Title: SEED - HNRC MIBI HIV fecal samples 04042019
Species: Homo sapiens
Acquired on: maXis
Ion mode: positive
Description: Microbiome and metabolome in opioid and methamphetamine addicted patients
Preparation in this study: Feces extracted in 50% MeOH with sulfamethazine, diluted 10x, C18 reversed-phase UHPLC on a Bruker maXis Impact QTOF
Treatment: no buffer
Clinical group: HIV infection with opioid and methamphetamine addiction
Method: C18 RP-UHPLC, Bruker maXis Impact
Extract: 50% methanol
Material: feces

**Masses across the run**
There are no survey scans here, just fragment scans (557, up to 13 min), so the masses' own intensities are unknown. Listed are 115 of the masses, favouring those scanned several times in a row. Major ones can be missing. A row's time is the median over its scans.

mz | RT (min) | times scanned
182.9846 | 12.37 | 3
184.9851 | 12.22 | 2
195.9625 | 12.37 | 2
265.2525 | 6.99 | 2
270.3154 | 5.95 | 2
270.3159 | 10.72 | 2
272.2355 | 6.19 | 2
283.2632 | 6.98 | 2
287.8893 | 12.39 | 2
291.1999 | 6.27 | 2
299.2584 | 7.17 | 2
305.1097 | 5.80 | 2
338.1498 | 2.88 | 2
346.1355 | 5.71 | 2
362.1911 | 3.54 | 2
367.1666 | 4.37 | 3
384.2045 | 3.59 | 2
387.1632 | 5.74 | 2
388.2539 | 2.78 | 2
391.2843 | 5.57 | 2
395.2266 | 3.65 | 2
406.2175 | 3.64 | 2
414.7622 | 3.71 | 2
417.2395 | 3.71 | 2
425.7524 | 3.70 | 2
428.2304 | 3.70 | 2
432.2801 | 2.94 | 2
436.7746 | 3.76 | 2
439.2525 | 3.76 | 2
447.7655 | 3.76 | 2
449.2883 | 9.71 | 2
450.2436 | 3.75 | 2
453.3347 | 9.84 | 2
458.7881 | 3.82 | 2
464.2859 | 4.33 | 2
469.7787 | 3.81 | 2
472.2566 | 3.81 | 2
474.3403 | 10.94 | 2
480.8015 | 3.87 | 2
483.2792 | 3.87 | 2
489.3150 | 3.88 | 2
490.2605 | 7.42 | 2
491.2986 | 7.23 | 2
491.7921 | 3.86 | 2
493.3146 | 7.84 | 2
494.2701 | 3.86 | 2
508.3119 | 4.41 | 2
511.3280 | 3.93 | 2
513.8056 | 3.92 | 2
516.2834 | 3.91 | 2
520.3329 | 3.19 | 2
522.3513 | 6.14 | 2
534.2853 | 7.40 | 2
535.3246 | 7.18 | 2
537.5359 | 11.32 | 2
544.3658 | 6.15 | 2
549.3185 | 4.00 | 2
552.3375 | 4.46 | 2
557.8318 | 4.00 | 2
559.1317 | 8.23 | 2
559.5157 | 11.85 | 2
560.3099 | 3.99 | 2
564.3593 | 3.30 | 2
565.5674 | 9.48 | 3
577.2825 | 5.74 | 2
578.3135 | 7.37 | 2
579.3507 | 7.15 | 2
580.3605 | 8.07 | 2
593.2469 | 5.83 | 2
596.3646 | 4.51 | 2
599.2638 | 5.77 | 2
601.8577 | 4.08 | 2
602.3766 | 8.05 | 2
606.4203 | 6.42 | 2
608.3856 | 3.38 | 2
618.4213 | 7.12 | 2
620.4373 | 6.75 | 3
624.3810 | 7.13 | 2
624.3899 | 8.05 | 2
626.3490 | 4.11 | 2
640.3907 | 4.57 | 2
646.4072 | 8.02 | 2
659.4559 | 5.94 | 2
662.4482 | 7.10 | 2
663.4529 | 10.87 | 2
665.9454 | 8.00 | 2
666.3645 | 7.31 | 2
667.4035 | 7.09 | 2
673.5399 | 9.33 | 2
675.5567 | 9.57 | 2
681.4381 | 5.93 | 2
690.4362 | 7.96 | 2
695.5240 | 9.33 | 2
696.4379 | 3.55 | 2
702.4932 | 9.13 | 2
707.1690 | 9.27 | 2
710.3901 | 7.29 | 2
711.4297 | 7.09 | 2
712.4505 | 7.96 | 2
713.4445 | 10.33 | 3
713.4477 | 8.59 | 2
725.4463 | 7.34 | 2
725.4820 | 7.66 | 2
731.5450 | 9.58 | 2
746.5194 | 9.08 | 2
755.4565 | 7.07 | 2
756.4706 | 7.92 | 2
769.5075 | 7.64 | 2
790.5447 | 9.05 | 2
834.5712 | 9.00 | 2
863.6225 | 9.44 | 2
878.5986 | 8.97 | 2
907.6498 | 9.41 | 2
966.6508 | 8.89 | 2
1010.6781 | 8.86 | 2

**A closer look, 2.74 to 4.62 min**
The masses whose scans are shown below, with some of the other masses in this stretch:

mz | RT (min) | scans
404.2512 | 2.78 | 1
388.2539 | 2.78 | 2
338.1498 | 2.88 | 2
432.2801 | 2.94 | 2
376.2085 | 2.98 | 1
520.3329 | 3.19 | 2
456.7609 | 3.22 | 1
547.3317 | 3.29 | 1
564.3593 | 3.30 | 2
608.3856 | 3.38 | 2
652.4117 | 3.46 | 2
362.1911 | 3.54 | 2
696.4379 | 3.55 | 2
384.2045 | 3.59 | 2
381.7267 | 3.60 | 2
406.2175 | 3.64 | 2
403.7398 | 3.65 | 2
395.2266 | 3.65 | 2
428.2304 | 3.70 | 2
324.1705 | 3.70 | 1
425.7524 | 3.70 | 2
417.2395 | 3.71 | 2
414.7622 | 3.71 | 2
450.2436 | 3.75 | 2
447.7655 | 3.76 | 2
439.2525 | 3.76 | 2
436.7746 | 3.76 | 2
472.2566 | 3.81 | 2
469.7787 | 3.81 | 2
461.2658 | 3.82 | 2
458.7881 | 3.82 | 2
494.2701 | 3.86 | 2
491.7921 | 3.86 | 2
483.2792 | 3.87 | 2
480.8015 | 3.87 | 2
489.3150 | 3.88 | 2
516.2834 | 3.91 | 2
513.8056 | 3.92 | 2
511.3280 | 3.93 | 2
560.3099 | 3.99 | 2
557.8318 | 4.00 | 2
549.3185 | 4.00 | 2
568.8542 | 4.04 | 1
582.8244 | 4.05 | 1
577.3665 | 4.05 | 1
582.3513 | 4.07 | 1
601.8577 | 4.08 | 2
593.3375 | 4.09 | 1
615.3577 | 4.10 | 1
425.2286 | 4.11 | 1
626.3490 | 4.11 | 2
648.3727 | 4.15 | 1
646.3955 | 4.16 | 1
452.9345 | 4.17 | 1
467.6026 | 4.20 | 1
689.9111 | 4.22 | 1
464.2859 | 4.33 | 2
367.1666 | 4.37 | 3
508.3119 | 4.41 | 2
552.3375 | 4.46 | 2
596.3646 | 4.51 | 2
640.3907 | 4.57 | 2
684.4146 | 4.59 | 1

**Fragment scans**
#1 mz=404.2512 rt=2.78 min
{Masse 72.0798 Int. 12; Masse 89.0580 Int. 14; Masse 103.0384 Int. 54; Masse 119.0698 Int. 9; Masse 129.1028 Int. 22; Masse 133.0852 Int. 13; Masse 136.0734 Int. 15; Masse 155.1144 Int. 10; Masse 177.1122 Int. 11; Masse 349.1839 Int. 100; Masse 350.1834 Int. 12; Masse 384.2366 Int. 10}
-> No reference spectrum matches. Formula: undetermined. By mass alone: 129.1028 C6H13N2O+, 119.0698 C5H11O3+, 103.0384 C4H7O3+, 89.0580 C4H9O2+, 72.0798 C4H10N+.

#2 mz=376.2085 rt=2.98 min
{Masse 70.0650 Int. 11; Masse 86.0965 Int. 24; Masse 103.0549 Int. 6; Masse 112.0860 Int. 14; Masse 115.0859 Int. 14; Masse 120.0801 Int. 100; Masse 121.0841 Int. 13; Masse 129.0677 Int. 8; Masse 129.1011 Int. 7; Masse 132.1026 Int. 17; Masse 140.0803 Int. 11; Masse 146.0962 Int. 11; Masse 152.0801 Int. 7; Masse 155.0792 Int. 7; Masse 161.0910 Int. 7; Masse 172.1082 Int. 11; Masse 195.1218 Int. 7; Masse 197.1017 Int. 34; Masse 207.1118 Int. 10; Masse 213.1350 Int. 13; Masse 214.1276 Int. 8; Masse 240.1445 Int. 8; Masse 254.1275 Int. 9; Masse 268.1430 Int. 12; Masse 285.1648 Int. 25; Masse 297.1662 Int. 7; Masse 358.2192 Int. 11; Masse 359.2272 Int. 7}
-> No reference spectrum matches. Formula: undetermined. By mass alone: 146.0962 C10H12N+, 132.1026 C6H14NO2+, 120.0801 C8H10N+, 115.0859 C5H11N2O+, 103.0549 C8H7+, 86.0965 C5H12N+, 70.0650 C4H8N+.

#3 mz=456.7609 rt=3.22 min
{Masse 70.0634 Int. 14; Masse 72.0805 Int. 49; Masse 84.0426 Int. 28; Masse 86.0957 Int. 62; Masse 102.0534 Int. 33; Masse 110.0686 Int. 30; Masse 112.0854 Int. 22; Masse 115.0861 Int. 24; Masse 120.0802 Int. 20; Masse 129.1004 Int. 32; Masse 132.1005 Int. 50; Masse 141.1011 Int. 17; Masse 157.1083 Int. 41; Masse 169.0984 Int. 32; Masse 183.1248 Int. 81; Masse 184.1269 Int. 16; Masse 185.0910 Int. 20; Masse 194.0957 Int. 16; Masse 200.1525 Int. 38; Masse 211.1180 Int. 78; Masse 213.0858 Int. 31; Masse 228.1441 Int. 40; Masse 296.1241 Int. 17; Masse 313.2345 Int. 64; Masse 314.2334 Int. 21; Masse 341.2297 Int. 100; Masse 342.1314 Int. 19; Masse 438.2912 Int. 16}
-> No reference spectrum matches. Formula: undetermined. By mass alone: 120.0802 C8H10N+, 115.0861 C5H11N2O+, 102.0534 C4H8NO2+, 86.0957 C5H12N+, 72.0805 C4H10N+, 70.0634 C4H8N+.

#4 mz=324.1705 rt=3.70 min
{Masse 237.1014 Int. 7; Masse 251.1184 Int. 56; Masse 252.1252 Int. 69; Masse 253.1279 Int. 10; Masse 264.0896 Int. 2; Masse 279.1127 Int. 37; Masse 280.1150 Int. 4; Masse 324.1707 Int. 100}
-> Tentatively COc1ccc(-c2nc3ccc(C)cn3c2CC(=O)N(C)C)cc1 or a related isomer (C19H21N3O2, [M+H]+). Confidence 0.52. Class: Azoles.
Candidates for C19H21N3O2 [M+H]+, with the chance of each: COc1ccc(-c2nc3ccc(C)cn3c2CC(=O)N(C)C)cc1 0.13 | Cc1ccc(-c2[nH]c3cc(=O)c(C)cn3c2CC(=O)N(C)C)cc1 0.06 | Cc1ccc(-c2nc3c(O)cc(C)cn3c2CC(=O)N(C)C)cc1 0.05 | not listed 0.76
Annotated peaks: 237.1014: C15H13N2O+ | 251.1184: C16H15N2O+ | 279.1127: C17H15N2O2+ | 324.1707: precursor

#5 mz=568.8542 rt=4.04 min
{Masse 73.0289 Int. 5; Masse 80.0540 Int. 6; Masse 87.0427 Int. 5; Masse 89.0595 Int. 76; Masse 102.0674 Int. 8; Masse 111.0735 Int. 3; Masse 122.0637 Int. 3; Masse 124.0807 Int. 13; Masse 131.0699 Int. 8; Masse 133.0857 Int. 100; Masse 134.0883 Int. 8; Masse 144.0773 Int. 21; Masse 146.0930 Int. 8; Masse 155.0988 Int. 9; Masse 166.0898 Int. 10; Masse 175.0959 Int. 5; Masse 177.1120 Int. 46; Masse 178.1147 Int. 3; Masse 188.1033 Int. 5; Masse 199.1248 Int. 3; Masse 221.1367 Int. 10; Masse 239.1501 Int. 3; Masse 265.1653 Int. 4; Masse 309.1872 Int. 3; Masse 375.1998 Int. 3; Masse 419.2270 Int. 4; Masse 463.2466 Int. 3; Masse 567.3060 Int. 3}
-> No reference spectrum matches. Formula: undetermined. By mass alone: 89.0595 C4H9O2+, 87.0427 C4H7O2+, 73.0289 C3H5O2+.

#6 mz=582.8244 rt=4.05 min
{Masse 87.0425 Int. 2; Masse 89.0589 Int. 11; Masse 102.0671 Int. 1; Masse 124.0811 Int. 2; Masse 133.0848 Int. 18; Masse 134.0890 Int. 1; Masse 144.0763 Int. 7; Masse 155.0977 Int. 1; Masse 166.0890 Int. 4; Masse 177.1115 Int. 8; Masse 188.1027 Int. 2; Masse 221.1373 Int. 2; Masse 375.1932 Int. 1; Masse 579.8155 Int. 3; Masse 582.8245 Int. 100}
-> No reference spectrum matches. Formula: undetermined. By mass alone: 89.0589 C4H9O2+, 87.0425 C4H7O2+.

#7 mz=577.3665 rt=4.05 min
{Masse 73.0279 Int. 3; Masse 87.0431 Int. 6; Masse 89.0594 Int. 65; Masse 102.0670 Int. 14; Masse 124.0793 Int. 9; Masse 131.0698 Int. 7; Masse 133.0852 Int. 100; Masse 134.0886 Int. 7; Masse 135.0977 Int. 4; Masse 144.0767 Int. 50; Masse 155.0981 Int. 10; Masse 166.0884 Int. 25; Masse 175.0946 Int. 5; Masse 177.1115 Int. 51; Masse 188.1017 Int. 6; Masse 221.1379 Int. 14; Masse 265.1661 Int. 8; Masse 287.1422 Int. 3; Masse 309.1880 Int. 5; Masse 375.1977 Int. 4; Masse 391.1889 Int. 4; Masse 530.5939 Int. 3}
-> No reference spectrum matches. Formula: undetermined. By mass alone: 89.0594 C4H9O2+, 87.0431 C4H7O2+.

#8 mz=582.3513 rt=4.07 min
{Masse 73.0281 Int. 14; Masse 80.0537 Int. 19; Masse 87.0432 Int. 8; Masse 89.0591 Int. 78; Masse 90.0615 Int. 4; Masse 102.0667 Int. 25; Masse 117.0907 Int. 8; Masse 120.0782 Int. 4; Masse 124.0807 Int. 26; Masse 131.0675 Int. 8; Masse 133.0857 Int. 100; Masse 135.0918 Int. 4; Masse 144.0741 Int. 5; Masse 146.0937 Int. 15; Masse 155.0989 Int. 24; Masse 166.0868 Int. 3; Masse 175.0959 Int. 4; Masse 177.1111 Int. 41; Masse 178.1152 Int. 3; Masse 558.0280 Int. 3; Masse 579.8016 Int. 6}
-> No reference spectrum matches. Formula: undetermined. By mass alone: 89.0591 C4H9O2+, 87.0432 C4H7O2+, 73.0281 C3H5O2+.

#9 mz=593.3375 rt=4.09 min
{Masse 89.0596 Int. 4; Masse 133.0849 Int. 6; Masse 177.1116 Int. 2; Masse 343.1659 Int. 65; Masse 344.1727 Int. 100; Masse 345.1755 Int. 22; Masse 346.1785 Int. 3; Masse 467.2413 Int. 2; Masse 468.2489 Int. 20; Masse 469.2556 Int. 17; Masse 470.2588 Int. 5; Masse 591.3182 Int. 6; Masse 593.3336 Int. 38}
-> Ion C33H45N4O6+, likely [M+H]+ of C33H44N4O6; structure open. Confidence 0.88. Class: Tetrapyrroles and derivatives.
Candidates for C33H44N4O6 [M+H]+, with the chance of each: CCC1=C(C)C(=O)NC1CC1=NC(=Cc2[nH]c(CC3NC(=O)C(CC)C3C)c(C)c2CCC(=O)O)C(CCC(=O)O)=C1C (in silico) 0.12 | CCC=C(C)C(Cc1[nH]c(C=C2N=C(CC3NC(=O)C(C)=C3CC)C(C)=C2CCC(=O)O)c(CCC(=O)O)c1C)NC=O 0.04 | not listed 0.84
Annotated peaks: 344.1727: C22H22N3O+ | 469.2556: C28H37O6+ | 593.3336: precursor

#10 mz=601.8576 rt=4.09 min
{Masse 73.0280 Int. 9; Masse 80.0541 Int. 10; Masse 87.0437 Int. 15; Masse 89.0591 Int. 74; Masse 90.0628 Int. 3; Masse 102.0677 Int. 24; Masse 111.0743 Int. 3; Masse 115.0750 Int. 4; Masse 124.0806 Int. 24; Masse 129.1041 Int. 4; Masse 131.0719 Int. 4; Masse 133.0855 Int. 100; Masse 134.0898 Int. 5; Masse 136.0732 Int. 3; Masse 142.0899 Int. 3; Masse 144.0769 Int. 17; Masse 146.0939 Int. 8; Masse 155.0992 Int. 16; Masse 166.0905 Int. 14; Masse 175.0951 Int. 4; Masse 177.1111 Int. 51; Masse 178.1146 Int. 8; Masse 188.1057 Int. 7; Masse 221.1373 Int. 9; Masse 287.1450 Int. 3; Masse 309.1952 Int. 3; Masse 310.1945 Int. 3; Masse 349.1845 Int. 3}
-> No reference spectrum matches. Formula: undetermined. By mass alone: 89.0591 C4H9O2+, 87.0437 C4H7O2+, 73.0280 C3H5O2+.

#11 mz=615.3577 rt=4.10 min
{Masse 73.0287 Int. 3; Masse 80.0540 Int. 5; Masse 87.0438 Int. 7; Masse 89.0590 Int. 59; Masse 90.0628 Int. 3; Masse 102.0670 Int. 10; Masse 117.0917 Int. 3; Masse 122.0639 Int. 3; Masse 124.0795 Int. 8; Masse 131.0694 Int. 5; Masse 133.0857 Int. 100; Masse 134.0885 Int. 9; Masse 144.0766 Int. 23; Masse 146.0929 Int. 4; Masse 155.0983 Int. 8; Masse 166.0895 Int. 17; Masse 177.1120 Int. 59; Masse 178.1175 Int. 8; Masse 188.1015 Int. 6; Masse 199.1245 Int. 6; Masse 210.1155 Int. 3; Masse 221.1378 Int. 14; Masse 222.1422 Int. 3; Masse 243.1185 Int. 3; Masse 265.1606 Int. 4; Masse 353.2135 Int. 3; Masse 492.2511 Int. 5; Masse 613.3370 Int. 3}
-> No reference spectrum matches. Formula: undetermined. By mass alone: 89.0590 C4H9O2+, 87.0438 C4H7O2+.

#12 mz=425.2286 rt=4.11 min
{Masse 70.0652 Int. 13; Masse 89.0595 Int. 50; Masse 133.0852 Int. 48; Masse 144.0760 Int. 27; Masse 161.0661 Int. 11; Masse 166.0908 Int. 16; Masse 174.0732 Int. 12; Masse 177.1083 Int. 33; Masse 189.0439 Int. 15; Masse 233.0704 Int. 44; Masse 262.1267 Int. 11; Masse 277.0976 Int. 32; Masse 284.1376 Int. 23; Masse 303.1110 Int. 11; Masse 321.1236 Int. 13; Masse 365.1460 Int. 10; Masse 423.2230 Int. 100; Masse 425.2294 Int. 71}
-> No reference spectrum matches. Formula: undetermined. By mass alone: 89.0595 C4H9O2+, 70.0652 C4H8N+.

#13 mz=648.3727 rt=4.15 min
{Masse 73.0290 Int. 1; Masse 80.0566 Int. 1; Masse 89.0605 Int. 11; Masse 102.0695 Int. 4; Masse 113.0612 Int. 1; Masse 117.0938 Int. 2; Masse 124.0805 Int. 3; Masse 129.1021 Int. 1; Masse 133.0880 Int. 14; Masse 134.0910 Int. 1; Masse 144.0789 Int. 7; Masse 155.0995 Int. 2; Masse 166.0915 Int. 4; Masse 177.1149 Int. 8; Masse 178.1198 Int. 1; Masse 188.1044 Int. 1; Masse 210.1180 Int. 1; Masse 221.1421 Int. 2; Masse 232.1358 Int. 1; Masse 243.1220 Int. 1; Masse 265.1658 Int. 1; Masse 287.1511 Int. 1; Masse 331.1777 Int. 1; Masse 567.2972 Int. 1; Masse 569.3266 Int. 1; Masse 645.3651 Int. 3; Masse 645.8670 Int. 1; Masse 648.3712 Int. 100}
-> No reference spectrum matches. Formula: undetermined. By mass alone: 89.0605 C4H9O2+, 73.0290 C3H5O2+.

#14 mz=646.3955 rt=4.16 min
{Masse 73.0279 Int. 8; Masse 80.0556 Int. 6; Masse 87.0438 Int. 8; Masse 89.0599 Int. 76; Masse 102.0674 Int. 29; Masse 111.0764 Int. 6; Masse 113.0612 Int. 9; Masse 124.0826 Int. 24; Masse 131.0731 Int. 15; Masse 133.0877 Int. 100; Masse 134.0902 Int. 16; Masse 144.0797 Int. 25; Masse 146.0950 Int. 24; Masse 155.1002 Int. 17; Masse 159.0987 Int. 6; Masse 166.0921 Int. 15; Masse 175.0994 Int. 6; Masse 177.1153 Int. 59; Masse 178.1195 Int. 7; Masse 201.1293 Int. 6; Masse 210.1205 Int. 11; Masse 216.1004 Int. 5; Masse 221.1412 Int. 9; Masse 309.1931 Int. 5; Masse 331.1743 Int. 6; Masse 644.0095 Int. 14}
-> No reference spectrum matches. Formula: undetermined. By mass alone: 89.0599 C4H9O2+, 87.0438 C4H7O2+, 73.0279 C3H5O2+.

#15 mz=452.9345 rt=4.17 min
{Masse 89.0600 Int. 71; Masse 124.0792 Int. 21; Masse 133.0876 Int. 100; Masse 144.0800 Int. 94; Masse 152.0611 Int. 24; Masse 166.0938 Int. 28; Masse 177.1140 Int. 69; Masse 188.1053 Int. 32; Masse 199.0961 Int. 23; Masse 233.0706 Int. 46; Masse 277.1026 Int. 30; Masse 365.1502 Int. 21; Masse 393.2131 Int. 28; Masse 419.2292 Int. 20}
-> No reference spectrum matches. Formula: undetermined. By mass alone: 144.0800 C10H10N+, 89.0600 C4H9O2+.

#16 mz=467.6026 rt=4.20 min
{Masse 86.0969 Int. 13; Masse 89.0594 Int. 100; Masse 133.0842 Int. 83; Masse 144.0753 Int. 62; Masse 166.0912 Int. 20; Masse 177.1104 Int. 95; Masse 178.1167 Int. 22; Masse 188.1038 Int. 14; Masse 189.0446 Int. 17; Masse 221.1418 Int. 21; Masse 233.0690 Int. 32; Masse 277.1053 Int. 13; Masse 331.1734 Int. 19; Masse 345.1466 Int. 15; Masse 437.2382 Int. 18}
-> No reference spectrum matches. Formula: undetermined. By mass alone: 144.0753 C5H10N3O2+, 89.0594 C4H9O2+, 86.0969 C5H12N+.

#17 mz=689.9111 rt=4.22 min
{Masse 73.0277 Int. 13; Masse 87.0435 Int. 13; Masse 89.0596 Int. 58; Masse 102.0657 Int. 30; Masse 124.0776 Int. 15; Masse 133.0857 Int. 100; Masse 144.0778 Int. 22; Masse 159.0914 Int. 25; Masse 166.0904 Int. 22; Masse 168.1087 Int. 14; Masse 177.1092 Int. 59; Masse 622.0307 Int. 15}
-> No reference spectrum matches. Formula: undetermined. By mass alone: 89.0596 C4H9O2+, 87.0435 C4H7O2+, 73.0277 C3H5O2+.

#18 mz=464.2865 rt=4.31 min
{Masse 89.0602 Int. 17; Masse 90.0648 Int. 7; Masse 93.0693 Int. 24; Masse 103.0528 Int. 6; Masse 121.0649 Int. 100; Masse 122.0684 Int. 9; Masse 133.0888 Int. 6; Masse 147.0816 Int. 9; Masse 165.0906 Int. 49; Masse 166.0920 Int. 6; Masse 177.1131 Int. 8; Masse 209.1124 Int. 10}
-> [M+NH4]+ of C22H38O9; best candidate, uncertain: OCCOCCOCCOCCOCCOCCOCCOCCOc1ccccc1. Confidence 0.66. Class: Phenol ethers.
Candidates for C22H38O9 [M+NH4]+, with the chance of each: OCCOCCOCCOCCOCCOCCOCCOCCOc1ccccc1 0.66 | not listed 0.34
Annotated peaks: 89.0602: C4H9O2+ | 93.0693: C7H9+ | 103.0528: C8H7+ | 121.0649: C8H9O+ | 165.0906: C10H13O2+

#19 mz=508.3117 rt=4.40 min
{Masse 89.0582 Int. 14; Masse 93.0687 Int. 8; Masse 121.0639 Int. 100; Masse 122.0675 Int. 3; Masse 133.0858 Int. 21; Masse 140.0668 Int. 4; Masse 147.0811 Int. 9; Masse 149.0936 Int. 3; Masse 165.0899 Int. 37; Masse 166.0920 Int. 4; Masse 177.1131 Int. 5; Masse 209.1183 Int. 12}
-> Likely OCCOCCOCCOCCOCCOCCOCCOCCOCCOc1ccccc1 (C24H42O10, [M+NH4]+). Confidence 0.75. Class: Phenol ethers.
Candidates for C24H42O10 [M+NH4]+, with the chance of each: OCCOCCOCCOCCOCCOCCOCCOCCOCCOc1ccccc1 0.75 | not listed 0.25
Annotated peaks: 89.0582: C4H9O2+ (*CCOCCO) | 93.0687: C7H9+ | 121.0639: C8H9O+ (*CCOc1ccccc1) | 147.0811: C10H11O+ | 165.0899: C10H13O2+ (*CCOCCOc1ccccc1)

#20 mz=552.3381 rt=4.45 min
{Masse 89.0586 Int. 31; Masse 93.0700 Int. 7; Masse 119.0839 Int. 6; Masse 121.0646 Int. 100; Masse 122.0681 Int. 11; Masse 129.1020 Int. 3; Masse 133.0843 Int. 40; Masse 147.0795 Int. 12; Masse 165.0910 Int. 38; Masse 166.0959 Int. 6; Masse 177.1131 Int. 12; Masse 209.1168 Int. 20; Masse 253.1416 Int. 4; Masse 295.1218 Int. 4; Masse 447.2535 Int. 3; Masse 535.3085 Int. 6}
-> Likely OCCOCCOCCOCCOCCOCCOCCOCCOCCOCCOc1ccccc1 (C26H46O11, [M+NH4]+). Confidence 0.73. Class: Phenol ethers.
Candidates for C26H46O11 [M+NH4]+, with the chance of each: OCCOCCOCCOCCOCCOCCOCCOCCOCCOCCOc1ccccc1 0.73 | not listed 0.27
Annotated peaks: 89.0586: C4H9O2+ (*CCOCCO) | 93.0700: C7H9+ | 119.0839: C9H11+ | 121.0646: C8H9O+ (*CCOc1ccccc1) | 147.0795: C10H11O+ | 165.0910: C10H13O2+ (*CCOCCOc1ccccc1) | 209.1168: C12H17O3+ (*CCOCCOCCOc1ccccc1) | 253.1416: C14H21O4+ (*CCOCCOCCOCCOc1ccccc1) | 535.3085: C26H47O11+

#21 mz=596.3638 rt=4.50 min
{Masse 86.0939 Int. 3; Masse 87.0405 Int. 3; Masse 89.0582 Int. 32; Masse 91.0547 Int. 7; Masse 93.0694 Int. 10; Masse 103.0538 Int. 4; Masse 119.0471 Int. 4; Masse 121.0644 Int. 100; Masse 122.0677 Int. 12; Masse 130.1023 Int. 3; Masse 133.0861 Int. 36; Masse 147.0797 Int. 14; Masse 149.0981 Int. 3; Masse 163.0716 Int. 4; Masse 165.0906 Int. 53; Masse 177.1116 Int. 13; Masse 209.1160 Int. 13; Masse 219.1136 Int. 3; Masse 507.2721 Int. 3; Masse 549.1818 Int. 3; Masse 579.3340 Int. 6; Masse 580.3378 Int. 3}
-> Likely OCCOCCOCCOCCOCCOCCOCCOCCOCCOCCOCCOc1ccccc1 (C28H50O12, [M+NH4]+). Confidence 0.76. Class: Phenol ethers.
Candidates for C28H50O12 [M+NH4]+, with the chance of each: OCCOCCOCCOCCOCCOCCOCCOCCOCCOCCOCCOc1ccccc1 0.76 | not listed 0.24
Annotated peaks: 89.0582: C4H9O2+ (*CCOCCO) | 91.0547: C7H7+ | 93.0694: C7H9+ | 121.0644: C8H9O+ (*CCOc1ccccc1) | 147.0797: C10H11O+ | 165.0906: C10H13O2+ (*CCOCCOc1ccccc1) | 177.1116: C8H17O4+ (*CCOCCOCCOCCO) | 209.1160: C12H17O3+ (*CCOCCOCCOc1ccccc1) | 579.3340: C28H51O12+

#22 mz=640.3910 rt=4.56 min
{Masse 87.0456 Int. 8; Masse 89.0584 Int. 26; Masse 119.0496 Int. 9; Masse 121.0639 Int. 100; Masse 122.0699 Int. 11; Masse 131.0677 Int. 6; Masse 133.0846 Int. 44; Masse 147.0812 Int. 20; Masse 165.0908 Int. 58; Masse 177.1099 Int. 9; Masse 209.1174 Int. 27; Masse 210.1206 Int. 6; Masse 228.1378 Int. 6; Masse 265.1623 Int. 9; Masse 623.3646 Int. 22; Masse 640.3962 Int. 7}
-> Likely OCCOCCOCCOCCOCCOCCOCCOCCOCCOCCOCCOCCOc1ccccc1 (C30H54O13, [M+NH4]+). Confidence 0.73. Class: Phenol ethers.
Candidates for C30H54O13 [M+NH4]+, with the chance of each: OCCOCCOCCOCCOCCOCCOCCOCCOCCOCCOCCOCCOc1ccccc1 0.73 | not listed 0.27
Annotated peaks: 89.0584: C4H9O2+ (*CCOCCO) | 119.0496: C8H7O+ | 121.0639: C8H9O+ (*CCOc1ccccc1) | 147.0812: C10H11O+ | 165.0908: C10H13O2+ (*CCOCCOc1ccccc1) | 177.1099: C8H17O4+ (*CCOCCOCCOCCO) | 209.1174: C12H17O3+ (*CCOCCOCCOc1ccccc1) | 228.1378: C15H18NO+ | 265.1623: C12H25O6+ (*CCOCCOCCOCCOCCOCCO) | 623.3646: C30H55O13+

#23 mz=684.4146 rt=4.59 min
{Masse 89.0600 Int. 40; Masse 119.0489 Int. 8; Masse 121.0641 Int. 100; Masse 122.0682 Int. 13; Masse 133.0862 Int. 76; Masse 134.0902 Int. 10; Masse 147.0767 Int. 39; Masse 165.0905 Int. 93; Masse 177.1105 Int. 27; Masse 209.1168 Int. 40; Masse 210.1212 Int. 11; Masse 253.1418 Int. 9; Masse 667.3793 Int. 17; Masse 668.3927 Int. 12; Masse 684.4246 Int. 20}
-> [M+NH4]+ of C32H58O14; best candidate, uncertain: OCCOCCOCCOCCOCCOCCOCCOCCOCCOCCOCCOCCOCCOc1ccccc1. Confidence 0.57. Class: Phenol ethers.
Candidates for C32H58O14 [M+NH4]+, with the chance of each: OCCOCCOCCOCCOCCOCCOCCOCCOCCOCCOCCOCCOCCOc1ccccc1 0.57 | not listed 0.43
Annotated peaks: 89.0600: C4H9O2+ | 119.0489: C8H7O+ | 121.0641: C8H9O+ | 165.0905: C10H13O2+ | 177.1105: C8H17O4+ | 209.1168: C12H17O3+ | 253.1418: C14H21O4+

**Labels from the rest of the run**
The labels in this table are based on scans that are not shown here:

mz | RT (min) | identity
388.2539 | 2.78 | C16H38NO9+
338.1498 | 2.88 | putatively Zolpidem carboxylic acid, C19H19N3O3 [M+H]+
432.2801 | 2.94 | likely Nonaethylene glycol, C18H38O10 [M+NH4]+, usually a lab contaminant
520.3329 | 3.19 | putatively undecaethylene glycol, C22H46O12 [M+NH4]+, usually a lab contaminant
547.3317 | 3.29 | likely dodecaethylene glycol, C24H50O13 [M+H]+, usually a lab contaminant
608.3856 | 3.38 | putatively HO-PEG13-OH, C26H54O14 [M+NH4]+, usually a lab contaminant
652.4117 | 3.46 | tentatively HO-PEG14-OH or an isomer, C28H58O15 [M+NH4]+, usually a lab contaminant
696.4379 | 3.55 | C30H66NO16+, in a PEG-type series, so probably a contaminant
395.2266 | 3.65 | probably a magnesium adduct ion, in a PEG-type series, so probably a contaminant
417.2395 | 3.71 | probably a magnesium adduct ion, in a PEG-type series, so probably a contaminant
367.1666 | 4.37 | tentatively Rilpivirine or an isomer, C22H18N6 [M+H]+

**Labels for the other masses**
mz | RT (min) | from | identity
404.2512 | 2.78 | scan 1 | unlabelled
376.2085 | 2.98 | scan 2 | unlabelled
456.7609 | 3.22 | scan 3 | unlabelled
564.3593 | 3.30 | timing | probably [M+NH4]+ of the molecule that gives 547.3317 (likely dodecaethylene glycol), usually a lab contaminant
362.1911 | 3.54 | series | probably an ethoxylated polymer, in a series 44.026 Da apart in neutral mass
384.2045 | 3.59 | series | probably an ethoxylated polymer, in a series 44.026 Da apart in neutral mass
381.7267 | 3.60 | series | probably an ethoxylated polymer, in a series 44.026 Da apart in neutral mass
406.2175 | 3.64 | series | probably an ethoxylated polymer, in a series 44.026 Da apart in neutral mass
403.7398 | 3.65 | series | probably an ethoxylated polymer, in a series 44.026 Da apart in neutral mass
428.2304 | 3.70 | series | probably an ethoxylated polymer, in a series 44.026 Da apart in neutral mass
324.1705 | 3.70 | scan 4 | tentatively COc1ccc(-c2nc3ccc(C)cn3c2CC(=O)N(C)C)cc1 or an isomer, C19H21N3O2 [M+H]+
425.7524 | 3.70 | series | probably an ethoxylated polymer, in a series 44.026 Da apart in neutral mass
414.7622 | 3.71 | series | probably an ethoxylated polymer, in a series 44.026 Da apart in neutral mass
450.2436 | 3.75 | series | probably an ethoxylated polymer, in a series 44.026 Da apart in neutral mass
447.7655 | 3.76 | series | probably an ethoxylated polymer, in a series 44.026 Da apart in neutral mass
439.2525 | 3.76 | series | probably an ethoxylated polymer, in a series 44.026 Da apart in neutral mass
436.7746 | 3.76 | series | probably an ethoxylated polymer, in a series 44.026 Da apart in neutral mass
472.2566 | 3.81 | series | probably an ethoxylated polymer, in a series 44.026 Da apart in neutral mass
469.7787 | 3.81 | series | probably an ethoxylated polymer, in a series 44.026 Da apart in neutral mass
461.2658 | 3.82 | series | probably an ethoxylated polymer, in a series 44.026 Da apart in neutral mass
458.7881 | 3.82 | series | probably an ethoxylated polymer, in a series 44.026 Da apart in neutral mass
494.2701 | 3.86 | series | probably an ethoxylated polymer, in a series 44.026 Da apart in neutral mass
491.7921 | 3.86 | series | probably an ethoxylated polymer, in a series 44.026 Da apart in neutral mass
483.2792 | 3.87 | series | probably an ethoxylated polymer, in a series 44.026 Da apart in neutral mass
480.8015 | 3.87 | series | probably an ethoxylated polymer, in a series 44.026 Da apart in neutral mass
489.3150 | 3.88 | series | probably an ethoxylated polymer, in a series 44.026 Da apart in neutral mass
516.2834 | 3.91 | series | probably an ethoxylated polymer, in a series 44.026 Da apart in neutral mass
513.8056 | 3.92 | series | probably an ethoxylated polymer, in a series 44.026 Da apart in neutral mass
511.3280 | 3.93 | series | probably an ethoxylated polymer, in a series 44.026 Da apart in neutral mass
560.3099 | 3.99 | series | probably an ethoxylated polymer, in a series 44.026 Da apart in neutral mass
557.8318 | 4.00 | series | probably an ethoxylated polymer, in a series 44.026 Da apart in neutral mass
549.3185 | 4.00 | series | probably an ethoxylated polymer, in a series 44.026 Da apart in neutral mass
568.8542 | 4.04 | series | probably an ethoxylated polymer, in a series 44.026 Da apart in neutral mass
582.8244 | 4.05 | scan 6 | unlabelled
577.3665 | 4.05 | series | probably an ethoxylated polymer, in a series 44.026 Da apart in neutral mass
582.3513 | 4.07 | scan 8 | unlabelled
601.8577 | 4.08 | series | probably an ethoxylated polymer, in a series 44.026 Da apart in neutral mass
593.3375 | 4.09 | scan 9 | probably C33H44N4O6 [M+H]+
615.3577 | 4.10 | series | probably an ethoxylated polymer, in a series 44.026 Da apart in neutral mass
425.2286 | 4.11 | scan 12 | unlabelled
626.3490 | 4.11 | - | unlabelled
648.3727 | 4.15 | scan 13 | unlabelled
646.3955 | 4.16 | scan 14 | unlabelled
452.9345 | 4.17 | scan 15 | unlabelled
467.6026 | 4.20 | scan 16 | unlabelled
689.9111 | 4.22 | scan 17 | unlabelled
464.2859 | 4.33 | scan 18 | tentatively OCCOCCOCCOCCOCCOCCOCCOCCOc1ccccc1, C22H38O9 [M+NH4]+, usually a lab contaminant
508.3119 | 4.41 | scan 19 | likely OCCOCCOCCOCCOCCOCCOCCOCCOCCOc1ccccc1, C24H42O10 [M+NH4]+, usually a lab contaminant
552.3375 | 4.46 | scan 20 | likely OCCOCCOCCOCCOCCOCCOCCOCCOCCOCCOc1ccccc1, C26H46O11 [M+NH4]+, usually a lab contaminant
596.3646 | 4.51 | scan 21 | likely OCCOCCOCCOCCOCCOCCOCCOCCOCCOCCOCCOc1ccccc1, C28H50O12 [M+NH4]+, usually a lab contaminant
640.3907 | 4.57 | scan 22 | likely OCCOCCOCCOCCOCCOCCOCCOCCOCCOCCOCCOCCOc1ccccc1, C30H54O13 [M+NH4]+, usually a lab contaminant
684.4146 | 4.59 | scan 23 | tentatively OCCOCCOCCOCCOCCOCCOCCOCCOCCOCCOCCOCCOCCOc1ccccc1, C32H58O14 [M+NH4]+, usually a lab contaminant

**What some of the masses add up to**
- At 3.29 min, 2 masses probably come from one molecule, likely dodecaethylene glycol (C24H50O13), usually a lab contaminant: 547.3317 [M+H]+ and 564.3593 [M+NH4]+.